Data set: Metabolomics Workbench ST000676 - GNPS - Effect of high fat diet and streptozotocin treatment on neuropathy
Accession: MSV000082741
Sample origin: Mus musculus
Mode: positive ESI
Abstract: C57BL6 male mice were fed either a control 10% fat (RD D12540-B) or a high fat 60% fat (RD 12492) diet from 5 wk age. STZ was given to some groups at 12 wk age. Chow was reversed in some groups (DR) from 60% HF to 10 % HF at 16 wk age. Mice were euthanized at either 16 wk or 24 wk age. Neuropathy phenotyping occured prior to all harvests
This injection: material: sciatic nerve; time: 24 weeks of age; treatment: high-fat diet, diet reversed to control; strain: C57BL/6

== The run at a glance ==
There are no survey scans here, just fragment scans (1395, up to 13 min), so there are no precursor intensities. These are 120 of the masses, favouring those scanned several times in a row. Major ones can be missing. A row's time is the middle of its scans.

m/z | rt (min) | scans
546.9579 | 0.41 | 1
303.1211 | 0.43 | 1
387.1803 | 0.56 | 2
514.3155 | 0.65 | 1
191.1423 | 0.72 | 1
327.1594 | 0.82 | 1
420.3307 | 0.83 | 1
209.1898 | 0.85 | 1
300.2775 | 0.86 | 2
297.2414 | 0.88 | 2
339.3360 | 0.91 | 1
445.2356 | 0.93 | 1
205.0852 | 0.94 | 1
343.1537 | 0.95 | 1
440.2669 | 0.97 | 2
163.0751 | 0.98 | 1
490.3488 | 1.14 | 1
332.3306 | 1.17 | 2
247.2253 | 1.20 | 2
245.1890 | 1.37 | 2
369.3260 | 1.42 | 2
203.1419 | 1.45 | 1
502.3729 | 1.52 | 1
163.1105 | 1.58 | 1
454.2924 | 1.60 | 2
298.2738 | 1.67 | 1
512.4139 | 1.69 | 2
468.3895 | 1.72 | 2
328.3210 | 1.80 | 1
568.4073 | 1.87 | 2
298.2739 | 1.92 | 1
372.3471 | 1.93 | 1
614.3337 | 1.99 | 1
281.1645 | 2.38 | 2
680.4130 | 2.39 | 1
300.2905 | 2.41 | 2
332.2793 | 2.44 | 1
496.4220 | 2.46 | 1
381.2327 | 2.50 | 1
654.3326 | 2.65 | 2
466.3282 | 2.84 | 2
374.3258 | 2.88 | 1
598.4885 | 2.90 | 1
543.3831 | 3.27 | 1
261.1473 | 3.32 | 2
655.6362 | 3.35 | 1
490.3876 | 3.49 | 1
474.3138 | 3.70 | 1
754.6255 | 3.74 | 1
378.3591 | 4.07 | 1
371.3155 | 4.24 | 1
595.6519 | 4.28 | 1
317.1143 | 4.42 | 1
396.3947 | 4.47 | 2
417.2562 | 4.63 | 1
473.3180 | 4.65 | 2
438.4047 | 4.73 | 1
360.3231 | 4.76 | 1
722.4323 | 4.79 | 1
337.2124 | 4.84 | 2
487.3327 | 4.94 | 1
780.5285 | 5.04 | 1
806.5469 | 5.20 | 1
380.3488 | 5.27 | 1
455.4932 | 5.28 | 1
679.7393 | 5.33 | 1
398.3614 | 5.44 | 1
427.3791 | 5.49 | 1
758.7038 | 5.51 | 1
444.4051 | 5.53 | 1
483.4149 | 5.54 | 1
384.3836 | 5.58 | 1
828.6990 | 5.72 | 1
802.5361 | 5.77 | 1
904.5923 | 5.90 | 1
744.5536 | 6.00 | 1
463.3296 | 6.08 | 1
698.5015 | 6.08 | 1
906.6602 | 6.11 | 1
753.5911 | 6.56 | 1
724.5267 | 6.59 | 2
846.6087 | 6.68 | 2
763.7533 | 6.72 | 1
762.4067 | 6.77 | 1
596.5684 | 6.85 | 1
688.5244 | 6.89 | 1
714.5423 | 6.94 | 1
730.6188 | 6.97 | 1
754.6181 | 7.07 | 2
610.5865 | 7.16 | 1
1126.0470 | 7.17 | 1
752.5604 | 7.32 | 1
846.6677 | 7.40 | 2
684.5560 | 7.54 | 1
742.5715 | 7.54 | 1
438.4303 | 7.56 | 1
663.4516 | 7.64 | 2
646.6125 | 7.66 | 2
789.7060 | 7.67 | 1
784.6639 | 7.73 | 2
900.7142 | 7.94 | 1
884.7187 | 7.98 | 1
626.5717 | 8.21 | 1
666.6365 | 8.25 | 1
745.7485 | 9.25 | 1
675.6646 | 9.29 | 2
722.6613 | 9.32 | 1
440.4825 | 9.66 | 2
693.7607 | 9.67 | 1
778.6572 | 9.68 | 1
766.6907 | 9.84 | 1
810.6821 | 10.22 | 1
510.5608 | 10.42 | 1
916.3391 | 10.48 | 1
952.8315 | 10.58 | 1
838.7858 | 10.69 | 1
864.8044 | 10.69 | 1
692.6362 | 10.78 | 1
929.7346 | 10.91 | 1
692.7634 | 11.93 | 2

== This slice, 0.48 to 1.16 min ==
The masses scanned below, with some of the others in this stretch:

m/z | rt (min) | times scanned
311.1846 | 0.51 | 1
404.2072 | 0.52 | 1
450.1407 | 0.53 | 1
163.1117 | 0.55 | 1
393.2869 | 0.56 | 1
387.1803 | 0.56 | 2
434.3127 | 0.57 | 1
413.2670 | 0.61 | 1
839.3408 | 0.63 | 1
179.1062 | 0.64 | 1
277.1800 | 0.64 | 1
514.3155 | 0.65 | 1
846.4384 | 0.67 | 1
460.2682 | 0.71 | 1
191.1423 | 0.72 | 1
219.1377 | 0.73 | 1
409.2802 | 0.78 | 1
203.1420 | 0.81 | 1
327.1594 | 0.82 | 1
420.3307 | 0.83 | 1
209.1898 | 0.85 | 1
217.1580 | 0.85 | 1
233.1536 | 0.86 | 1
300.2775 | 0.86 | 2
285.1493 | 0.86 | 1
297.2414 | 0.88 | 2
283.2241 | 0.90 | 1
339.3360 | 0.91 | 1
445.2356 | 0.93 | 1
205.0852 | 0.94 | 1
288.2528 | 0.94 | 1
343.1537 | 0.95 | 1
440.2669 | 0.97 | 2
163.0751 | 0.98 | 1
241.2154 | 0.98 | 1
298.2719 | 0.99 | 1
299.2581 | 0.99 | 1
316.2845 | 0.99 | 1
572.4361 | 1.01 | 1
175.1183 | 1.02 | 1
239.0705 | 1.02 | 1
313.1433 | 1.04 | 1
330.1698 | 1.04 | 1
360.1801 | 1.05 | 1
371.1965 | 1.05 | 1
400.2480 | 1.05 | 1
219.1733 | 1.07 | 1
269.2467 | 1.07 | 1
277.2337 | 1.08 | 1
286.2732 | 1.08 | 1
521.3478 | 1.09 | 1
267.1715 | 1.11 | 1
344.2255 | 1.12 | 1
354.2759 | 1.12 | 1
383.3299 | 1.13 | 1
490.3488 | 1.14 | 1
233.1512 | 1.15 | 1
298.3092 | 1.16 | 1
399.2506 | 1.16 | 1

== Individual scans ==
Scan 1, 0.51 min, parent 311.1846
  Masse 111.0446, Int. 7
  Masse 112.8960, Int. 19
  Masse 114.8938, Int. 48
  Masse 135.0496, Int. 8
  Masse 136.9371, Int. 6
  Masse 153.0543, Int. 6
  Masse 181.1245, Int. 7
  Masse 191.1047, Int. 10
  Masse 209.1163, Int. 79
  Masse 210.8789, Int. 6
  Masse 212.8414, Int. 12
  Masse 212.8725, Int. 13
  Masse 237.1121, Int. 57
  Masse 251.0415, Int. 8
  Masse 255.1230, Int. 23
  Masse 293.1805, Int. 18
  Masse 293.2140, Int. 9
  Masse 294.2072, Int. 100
Best ion formula, uncertain: C17H27O5+. This scan alone may not settle the call.

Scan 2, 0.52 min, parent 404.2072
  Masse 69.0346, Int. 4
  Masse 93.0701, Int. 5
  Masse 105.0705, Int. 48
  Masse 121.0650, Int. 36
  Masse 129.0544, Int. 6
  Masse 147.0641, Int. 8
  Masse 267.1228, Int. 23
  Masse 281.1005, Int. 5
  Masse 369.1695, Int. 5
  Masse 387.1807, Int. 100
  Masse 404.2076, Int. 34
Ion C22H30NO6+, likely [M+NH4]+ of C22H26O6; structure open. (p = 0.99).
Peaks:
  404.2076 precursor
  387.1807 C22H27O6+ (NH3 lost)
  369.1695 C22H25O5+ (H2O + NH3 lost)
  281.1005 C14H17O6+
  267.1228 C14H19O5+
  147.0641 C6H11O4+
  129.0544 C6H9O3+
  121.0650 C8H9O+
  105.0705 C8H9+
  93.0701 C7H9+
Structure candidates for C22H26O6 [M+NH4]+, most likely first:
  Cc1ccc(C2OC3COC(c4ccc(C)cc4)OC3C(C(O)CO)O2)cc1 47%
  Cc1cccc(C2OC3COC(c4cccc(C)c4)OC3C(C(O)CO)O2)c1 6%
  Cc1ccccc1C1OC2COC(c3ccccc3C)OC2C(C(O)CO)O1 5%
  Cc1ccc(C2OCC(C3OC(c4ccc(C)cc4)OC3C(O)CO)O2)cc1 4%
  not listed 38%

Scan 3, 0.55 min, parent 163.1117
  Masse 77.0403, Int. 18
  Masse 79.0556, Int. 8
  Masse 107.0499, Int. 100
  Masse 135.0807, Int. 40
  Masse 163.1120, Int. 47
Ion formula C11H15O+; adduct and structure open. (p = 0.91).
Peaks:
  163.1120 precursor
  135.0807 C9H11O+ (C2H4 lost)
  107.0499 C7H7O+ (C4H8 lost)

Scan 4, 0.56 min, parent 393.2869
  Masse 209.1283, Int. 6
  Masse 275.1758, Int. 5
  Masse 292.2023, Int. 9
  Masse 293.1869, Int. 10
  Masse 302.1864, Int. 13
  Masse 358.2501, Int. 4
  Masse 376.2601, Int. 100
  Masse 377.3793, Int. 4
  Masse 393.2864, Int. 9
Tentatively CC(C)(C)C(=O)Nc1cc(NC(=O)C(C)(C)C)cc(NC(=O)C(C)(C)C)c1 (C21H33N3O3, [M+NH4]+). (p = 0.64). Class: Benzene and substituted derivatives.
Peaks:
  393.2864 precursor
  376.2601 C21H34N3O3+ (NH3 lost)
  358.2501 C21H32N3O2+ (H2O + NH3 lost)
  302.1864 C19H26O3+•
  293.1869 C16H25N2O3+
  292.2023 C16H26N3O2+
  275.1758 C16H23N2O2+
  209.1283 C11H17N2O2+
Structure candidates for C21H33N3O3 [M+NH4]+, most likely first:
  CC(C)(C)C(=O)Nc1cc(NC(=O)C(C)(C)C)cc(NC(=O)C(C)(C)C)c1 64%
  N-[3,5-bis(2-methylbutanoylamino)phenyl]-2-methylbutanamide, CCC(C)C(=O)Nc1cc(NC(=O)C(C)CC)cc(NC(=O)C(C)CC)c1 5%
  not listed 31%

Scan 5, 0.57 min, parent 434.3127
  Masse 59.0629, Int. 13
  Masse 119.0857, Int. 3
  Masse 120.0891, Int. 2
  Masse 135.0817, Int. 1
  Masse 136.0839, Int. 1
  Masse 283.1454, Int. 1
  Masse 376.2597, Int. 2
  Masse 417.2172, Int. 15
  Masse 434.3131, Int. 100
Ion formula C23H40N5O3+; adduct and structure open. Another ion of the same compound would help confirm this.

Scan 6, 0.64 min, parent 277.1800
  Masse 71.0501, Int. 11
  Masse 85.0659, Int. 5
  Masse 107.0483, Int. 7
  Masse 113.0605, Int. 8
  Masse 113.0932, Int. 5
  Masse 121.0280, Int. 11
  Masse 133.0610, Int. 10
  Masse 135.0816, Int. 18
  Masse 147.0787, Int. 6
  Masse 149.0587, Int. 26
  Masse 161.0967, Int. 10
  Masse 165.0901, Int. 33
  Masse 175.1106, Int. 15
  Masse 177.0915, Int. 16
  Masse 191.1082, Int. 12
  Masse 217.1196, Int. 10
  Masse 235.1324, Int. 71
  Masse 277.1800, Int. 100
Ion formula C17H25O3+; adduct and structure open. (p = 0.96).
Peaks:
  277.1800 precursor
  235.1324 C14H19O3+ (C3H6 lost)
  177.0915 C11H13O2+
  175.1106 C12H15O+
  165.0901 C10H13O2+
  161.0967 C11H13O+
  149.0587 C9H9O2+
  121.0280 C7H5O2+
  113.0605 C6H9O2+
  107.0483 C7H7O+
Structure candidates for C17H24O3 [M+H]+, most likely first:
  Cc1c(C)c2c(c(C)c1O)CCC(C)(C(=O)C(C)C)O2 10%
  C=C(C)C(O)C1(C)CCc2c(C)c(O)c(C)c(C)c2O1 4%
  not listed 86%

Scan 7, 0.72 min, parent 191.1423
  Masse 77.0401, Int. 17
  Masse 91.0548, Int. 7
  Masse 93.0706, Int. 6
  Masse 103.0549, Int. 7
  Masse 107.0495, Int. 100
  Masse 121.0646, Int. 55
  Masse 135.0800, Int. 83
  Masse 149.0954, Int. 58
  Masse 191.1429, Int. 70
Ion formula C13H19O+; adduct and structure open. (p = 1.00).
Peaks:
  191.1429 precursor
  149.0954 C10H13O+ (C3H6 lost)
  135.0800 C9H11O+ (C4H8 lost)
  121.0646 C8H9O+ (C5H10 lost)
  107.0495 C7H7O+ (C6H12 lost)
  103.0549 C8H7+ (C5H12O lost)
  93.0706 C7H9+ (C6H10O lost)
  91.0548 C7H7+

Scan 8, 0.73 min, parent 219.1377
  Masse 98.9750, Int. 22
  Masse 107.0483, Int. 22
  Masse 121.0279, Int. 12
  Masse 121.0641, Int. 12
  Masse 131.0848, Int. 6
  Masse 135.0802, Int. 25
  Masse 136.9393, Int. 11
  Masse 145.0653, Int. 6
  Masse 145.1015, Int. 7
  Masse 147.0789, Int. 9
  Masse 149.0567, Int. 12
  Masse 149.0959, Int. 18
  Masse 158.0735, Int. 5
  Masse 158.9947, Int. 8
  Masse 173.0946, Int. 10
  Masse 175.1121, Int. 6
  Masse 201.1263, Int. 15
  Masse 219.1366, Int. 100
Ion formula C14H19O2+; adduct and structure open. (p = 0.99).
Peaks:
  219.1366 precursor
  201.1263 C14H17O+ (H2O lost)
  175.1121 C12H15O+ (C2H4O lost)
  149.0959 C10H13O+ (C4H6O lost)
  145.1015 C11H13+ (C3H6O2 lost)
  145.0653 C10H9O+ (C4H10O lost)
  135.0802 C9H11O+ (C5H8O lost)
  131.0848 C10H11+ (C4H8O2 lost)
  121.0641 C8H9O+ (C6H10O lost)
  121.0279 C7H5O2+ (C7H14 lost)
  107.0483 C7H7O+

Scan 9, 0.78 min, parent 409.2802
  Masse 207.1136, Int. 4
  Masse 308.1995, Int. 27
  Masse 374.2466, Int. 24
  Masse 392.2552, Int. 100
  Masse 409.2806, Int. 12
Best ion formula, uncertain: C21H37N4O4+. (p = 0.89).
Peaks:
  409.2806 precursor
  392.2552 C21H34N3O4+ (NH3 lost)
  207.1136 C11H15N2O2+

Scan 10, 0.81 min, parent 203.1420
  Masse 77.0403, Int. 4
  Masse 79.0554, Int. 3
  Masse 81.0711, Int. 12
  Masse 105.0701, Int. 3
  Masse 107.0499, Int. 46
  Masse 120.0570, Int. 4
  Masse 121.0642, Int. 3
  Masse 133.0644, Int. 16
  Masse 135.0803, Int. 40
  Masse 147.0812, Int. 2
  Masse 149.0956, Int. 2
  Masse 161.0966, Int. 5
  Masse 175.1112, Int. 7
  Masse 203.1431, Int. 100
Ion formula C14H19O+; adduct and structure open. (p = 1.00).
Peaks:
  203.1431 precursor
  175.1112 C12H15O+ (C2H4 lost)
  161.0966 C11H13O+ (C3H6 lost)
  149.0956 C10H13O+ (C4H6 lost)
  147.0812 C10H11O+ (C4H8 lost)
  135.0803 C9H11O+ (C5H8 lost)
  133.0644 C9H9O+ (C5H10 lost)
  121.0642 C8H9O+ (C6H10 lost)
  107.0499 C7H7O+ (C7H12 lost)
  105.0701 C8H9+ (C6H10O lost)

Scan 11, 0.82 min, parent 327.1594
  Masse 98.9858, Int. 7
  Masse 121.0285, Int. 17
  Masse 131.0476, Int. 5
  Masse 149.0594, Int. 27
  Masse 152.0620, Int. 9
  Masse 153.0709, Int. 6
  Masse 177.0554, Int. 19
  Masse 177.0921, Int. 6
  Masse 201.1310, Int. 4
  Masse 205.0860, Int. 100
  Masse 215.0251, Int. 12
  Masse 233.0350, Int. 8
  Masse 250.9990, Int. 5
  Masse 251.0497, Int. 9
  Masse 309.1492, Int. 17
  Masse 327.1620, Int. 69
Ion C20H23O4+, likely [M+H]+ of C20H22O4; structure open. (p = 0.99).
Peaks:
  327.1620 precursor
  309.1492 C20H21O3+ (H2O lost)
  205.0860 C12H13O3+
  177.0554 C10H9O3+
  149.0594 C9H9O2+
  121.0285 C7H5O2+
Structure candidates for C20H22O4 [M+H]+, most likely first:
  CCOc1ccc(C(=O)CCC(=O)c2ccc(OCC)cc2)cc1 (in silico) 22%
  not listed 78%

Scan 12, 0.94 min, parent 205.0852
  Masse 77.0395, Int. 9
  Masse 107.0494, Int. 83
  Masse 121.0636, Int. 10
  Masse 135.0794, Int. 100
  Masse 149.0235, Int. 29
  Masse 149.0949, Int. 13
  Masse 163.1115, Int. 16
Ion formula C12H13O3+; adduct and structure open. (p = 0.94).
Peaks:
  149.0235 C8H5O3+ (C4H8 lost)
  135.0794 C9H11O+ (C3H2O2 lost)
  107.0494 C7H7O+ (C5H6O2 lost)
  77.0395 C6H5+
Structure candidates for C12H14O4 [M+H-H2O]+, most likely first:
  Monobutyl phthalate, CCCCOC(=O)c1ccccc1C(=O)O 7%
  Diethyl phthalate, CCOC(=O)c1ccccc1C(=O)OCC 5%
  not listed 88%

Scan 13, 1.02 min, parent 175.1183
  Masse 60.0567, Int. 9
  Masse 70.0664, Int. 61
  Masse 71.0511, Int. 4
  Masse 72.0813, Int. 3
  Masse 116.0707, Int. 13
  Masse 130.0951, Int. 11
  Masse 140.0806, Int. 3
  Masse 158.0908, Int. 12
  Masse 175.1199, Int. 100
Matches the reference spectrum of Arginine. Formula C6H14N4O2, ion [M+H]+, structure N=C(N)NCCCC(N)C(=O)O.
Peaks:
  175.1199 precursor
  116.0707 C5H10NO2+ from *CCCC(N)C(=O)O
  72.0813 C4H10N+

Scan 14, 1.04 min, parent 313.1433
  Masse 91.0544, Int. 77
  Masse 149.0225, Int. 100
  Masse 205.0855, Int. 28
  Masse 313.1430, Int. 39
Ion formula C19H21O4+; adduct and structure open. (p = 1.00). Class: Benzene and substituted derivatives.
Peaks:
  313.1430 precursor
  205.0855 C12H13O3+
  149.0225 C8H5O3+
  91.0544 C7H7+

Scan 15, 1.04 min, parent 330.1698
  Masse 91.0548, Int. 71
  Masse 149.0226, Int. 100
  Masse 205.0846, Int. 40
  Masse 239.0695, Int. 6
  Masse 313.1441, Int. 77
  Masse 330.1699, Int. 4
Ion formula C19H24NO4+; adduct and structure open. (p = 1.00). Class: Benzene and substituted derivatives.
Peaks:
  330.1699 precursor
  313.1441 C19H21O4+ (NH3 lost)
  205.0846 C12H13O3+
  149.0226 C8H5O3+
  91.0548 C7H7+

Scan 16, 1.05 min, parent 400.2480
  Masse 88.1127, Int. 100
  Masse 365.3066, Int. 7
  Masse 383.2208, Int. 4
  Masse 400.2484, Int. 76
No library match. Candidate ion formulas, none certain: C24H34NO4+ 0.74. Assuming C24H34NO4+: assigned product ions: 383.2208 C24H31O4+, 88.1127 C5H14N+.

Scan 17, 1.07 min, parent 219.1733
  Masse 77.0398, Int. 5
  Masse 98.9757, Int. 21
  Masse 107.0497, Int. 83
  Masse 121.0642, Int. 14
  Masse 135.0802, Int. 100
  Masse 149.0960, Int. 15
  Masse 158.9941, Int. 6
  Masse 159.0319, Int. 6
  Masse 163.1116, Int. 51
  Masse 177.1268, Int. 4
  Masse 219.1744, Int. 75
Ion formula C15H23O+; adduct and structure open. (p = 0.99).
Peaks:
  219.1744 precursor
  177.1268 C12H17O+ (C3H6 lost)
  163.1116 C11H15O+ (C4H8 lost)
  149.0960 C10H13O+ (C5H10 lost)
  135.0802 C9H11O+ (C6H12 lost)
  121.0642 C8H9O+ (C7H14 lost)
  107.0497 C7H7O+

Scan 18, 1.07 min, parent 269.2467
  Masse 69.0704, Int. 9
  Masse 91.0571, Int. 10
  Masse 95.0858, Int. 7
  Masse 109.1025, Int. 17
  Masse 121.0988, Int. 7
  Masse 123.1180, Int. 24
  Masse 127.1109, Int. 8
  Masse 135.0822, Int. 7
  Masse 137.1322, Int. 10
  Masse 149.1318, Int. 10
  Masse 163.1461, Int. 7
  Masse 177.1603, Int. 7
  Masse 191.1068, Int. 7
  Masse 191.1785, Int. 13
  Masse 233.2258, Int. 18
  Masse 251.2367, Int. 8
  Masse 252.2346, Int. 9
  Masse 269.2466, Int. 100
Best ion formula, uncertain: C17H33O2+.

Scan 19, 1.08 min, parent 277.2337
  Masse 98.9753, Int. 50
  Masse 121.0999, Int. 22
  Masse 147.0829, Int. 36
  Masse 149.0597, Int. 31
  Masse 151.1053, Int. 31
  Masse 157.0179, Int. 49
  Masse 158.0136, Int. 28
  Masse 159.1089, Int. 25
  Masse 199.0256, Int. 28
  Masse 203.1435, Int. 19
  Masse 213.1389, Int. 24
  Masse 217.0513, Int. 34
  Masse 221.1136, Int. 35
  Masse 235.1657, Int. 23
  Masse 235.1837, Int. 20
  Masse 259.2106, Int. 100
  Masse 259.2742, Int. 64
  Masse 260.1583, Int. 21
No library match. No formula scored well.

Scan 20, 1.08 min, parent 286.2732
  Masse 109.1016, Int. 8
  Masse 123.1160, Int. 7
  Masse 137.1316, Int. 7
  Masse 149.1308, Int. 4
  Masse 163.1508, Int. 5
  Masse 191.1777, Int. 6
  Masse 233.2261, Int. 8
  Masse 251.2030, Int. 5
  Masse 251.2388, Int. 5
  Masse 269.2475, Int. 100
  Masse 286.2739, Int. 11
Ion formula C17H36NO2+; adduct and structure open. (p = 1.00).
Peaks:
  286.2739 precursor
  269.2475 C17H33O2+ (NH3 lost)
  233.2261 C17H29+ (2 H2O + NH3 lost)
  137.1316 C10H17+
  123.1160 C9H15+
  109.1016 C8H13+

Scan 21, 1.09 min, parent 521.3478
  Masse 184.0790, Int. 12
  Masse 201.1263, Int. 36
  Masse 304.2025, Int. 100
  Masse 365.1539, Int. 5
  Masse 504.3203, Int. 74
Best ion formula, uncertain: C31H45N4O3+. (p = 0.80).
Peaks:
  504.3203 C31H42N3O3+ (NH3 lost)
  304.2025 C17H26N3O2+
  201.1263 C14H17O+

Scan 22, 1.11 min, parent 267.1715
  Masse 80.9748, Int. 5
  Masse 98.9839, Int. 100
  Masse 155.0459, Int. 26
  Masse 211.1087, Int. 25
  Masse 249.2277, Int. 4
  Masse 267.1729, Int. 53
Tributyl phosphate, CCCCOP(=O)(OCCCC)OCCCC; C12H27O4P, [M+H]+. No standard was run. (p = 0.92). Class: Organic phosphoric acids and derivatives.
Peaks:
  267.1729 precursor
  211.1087 C8H20O4P+ from *OP(=O)(OCCCC)OCCCC
  155.0459 C4H12O4P+
  98.9839 H4O4P+
Structure candidates for C12H27O4P [M+H]+, most likely first:
  Tributyl phosphate, CCCCOP(=O)(OCCCC)OCCCC 92%
  not listed 8%

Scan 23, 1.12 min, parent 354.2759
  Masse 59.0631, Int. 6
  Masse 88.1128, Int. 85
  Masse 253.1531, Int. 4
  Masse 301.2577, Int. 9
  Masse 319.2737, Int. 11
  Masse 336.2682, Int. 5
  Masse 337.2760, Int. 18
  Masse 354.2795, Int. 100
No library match. Candidate ion formulas, none certain: C19H36N3O3+ 0.15. By mass alone: 88.1128 C5H14N+.

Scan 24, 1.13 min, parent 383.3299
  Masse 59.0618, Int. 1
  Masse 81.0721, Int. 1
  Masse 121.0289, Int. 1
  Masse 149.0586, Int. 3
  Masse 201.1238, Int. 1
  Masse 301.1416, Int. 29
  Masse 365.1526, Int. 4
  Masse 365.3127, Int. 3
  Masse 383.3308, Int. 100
Best ion formula, uncertain: C27H43O+. The call may need more than this one scan.

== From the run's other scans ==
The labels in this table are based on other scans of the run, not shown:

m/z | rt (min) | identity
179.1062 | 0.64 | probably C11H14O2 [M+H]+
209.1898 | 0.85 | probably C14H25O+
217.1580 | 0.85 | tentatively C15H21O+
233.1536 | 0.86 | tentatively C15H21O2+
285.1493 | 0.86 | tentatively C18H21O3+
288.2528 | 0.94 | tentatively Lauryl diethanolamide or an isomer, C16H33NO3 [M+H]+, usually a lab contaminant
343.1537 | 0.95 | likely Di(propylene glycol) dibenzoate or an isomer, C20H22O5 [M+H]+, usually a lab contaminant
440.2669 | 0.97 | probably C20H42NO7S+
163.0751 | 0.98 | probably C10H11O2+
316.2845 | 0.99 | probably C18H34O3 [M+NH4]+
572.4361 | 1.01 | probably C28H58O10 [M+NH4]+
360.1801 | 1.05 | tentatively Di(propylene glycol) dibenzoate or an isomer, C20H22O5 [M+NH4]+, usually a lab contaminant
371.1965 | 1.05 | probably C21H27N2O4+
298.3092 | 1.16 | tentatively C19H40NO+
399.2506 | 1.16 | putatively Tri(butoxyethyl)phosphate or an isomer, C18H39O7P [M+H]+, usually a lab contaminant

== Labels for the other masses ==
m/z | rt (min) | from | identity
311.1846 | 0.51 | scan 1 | tentatively C17H27O5+
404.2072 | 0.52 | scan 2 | probably C22H26O6 [M+NH4]+
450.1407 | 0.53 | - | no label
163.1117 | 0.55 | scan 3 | C11H15O+
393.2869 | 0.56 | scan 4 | tentatively CC(C)(C)C(=O)Nc1cc(NC(=O)C(C)(C)C)cc(NC(=O)C(C)(C)C)c1, C21H33N3O3 [M+NH4]+, usually a lab contaminant
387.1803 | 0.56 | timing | probably [M+H]+ of the molecule that gives 404.2072 (C22H26O6)
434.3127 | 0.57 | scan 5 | probably C23H40N5O3+
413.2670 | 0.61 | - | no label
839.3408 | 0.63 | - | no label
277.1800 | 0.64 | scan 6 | C17H25O3+
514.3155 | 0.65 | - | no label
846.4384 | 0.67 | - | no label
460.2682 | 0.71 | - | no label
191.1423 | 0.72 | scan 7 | C13H19O+
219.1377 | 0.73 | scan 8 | C14H19O2+
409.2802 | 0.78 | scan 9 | tentatively C21H37N4O4+
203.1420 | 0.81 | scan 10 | C14H19O+
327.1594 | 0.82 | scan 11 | probably C20H22O4 [M+H]+
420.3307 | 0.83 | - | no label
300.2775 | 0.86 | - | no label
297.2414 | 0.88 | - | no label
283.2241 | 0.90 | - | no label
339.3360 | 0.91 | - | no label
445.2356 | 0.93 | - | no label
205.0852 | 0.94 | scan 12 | C12H13O3+
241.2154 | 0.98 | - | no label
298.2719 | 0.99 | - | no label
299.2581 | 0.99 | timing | probably [M+H]+ of the molecule that gives 316.2845 (C18H34O3)
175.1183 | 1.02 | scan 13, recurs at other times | putatively Arginine, C6H14N4O2 [M+H]+ (perhaps background, or a peak's tail)
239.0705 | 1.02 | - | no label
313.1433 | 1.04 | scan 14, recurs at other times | C19H21O4+ (perhaps background, or a peak's tail)
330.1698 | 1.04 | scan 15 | C19H24NO4+
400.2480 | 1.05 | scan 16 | no label
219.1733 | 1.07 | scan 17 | C15H23O+
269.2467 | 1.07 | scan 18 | tentatively C17H33O2+
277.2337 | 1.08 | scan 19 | no label
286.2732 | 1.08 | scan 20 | C17H36NO2+
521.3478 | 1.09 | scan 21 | tentatively C31H45N4O3+
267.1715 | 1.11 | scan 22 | Tributyl phosphate, C12H27O4P [M+H]+, usually a lab contaminant
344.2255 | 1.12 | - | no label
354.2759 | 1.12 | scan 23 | no label
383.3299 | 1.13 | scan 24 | tentatively C27H43O+
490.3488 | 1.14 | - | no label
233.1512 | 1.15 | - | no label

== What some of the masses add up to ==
- At 0.52 min, 2 masses probably come from one molecule, C22H26O6: 404.2072 [M+NH4]+ and 387.1803 [M+H]+.
- At 0.99 min, 2 masses probably come from one molecule, C18H34O3: 316.2845 [M+NH4]+ and 299.2581 [M+H]+.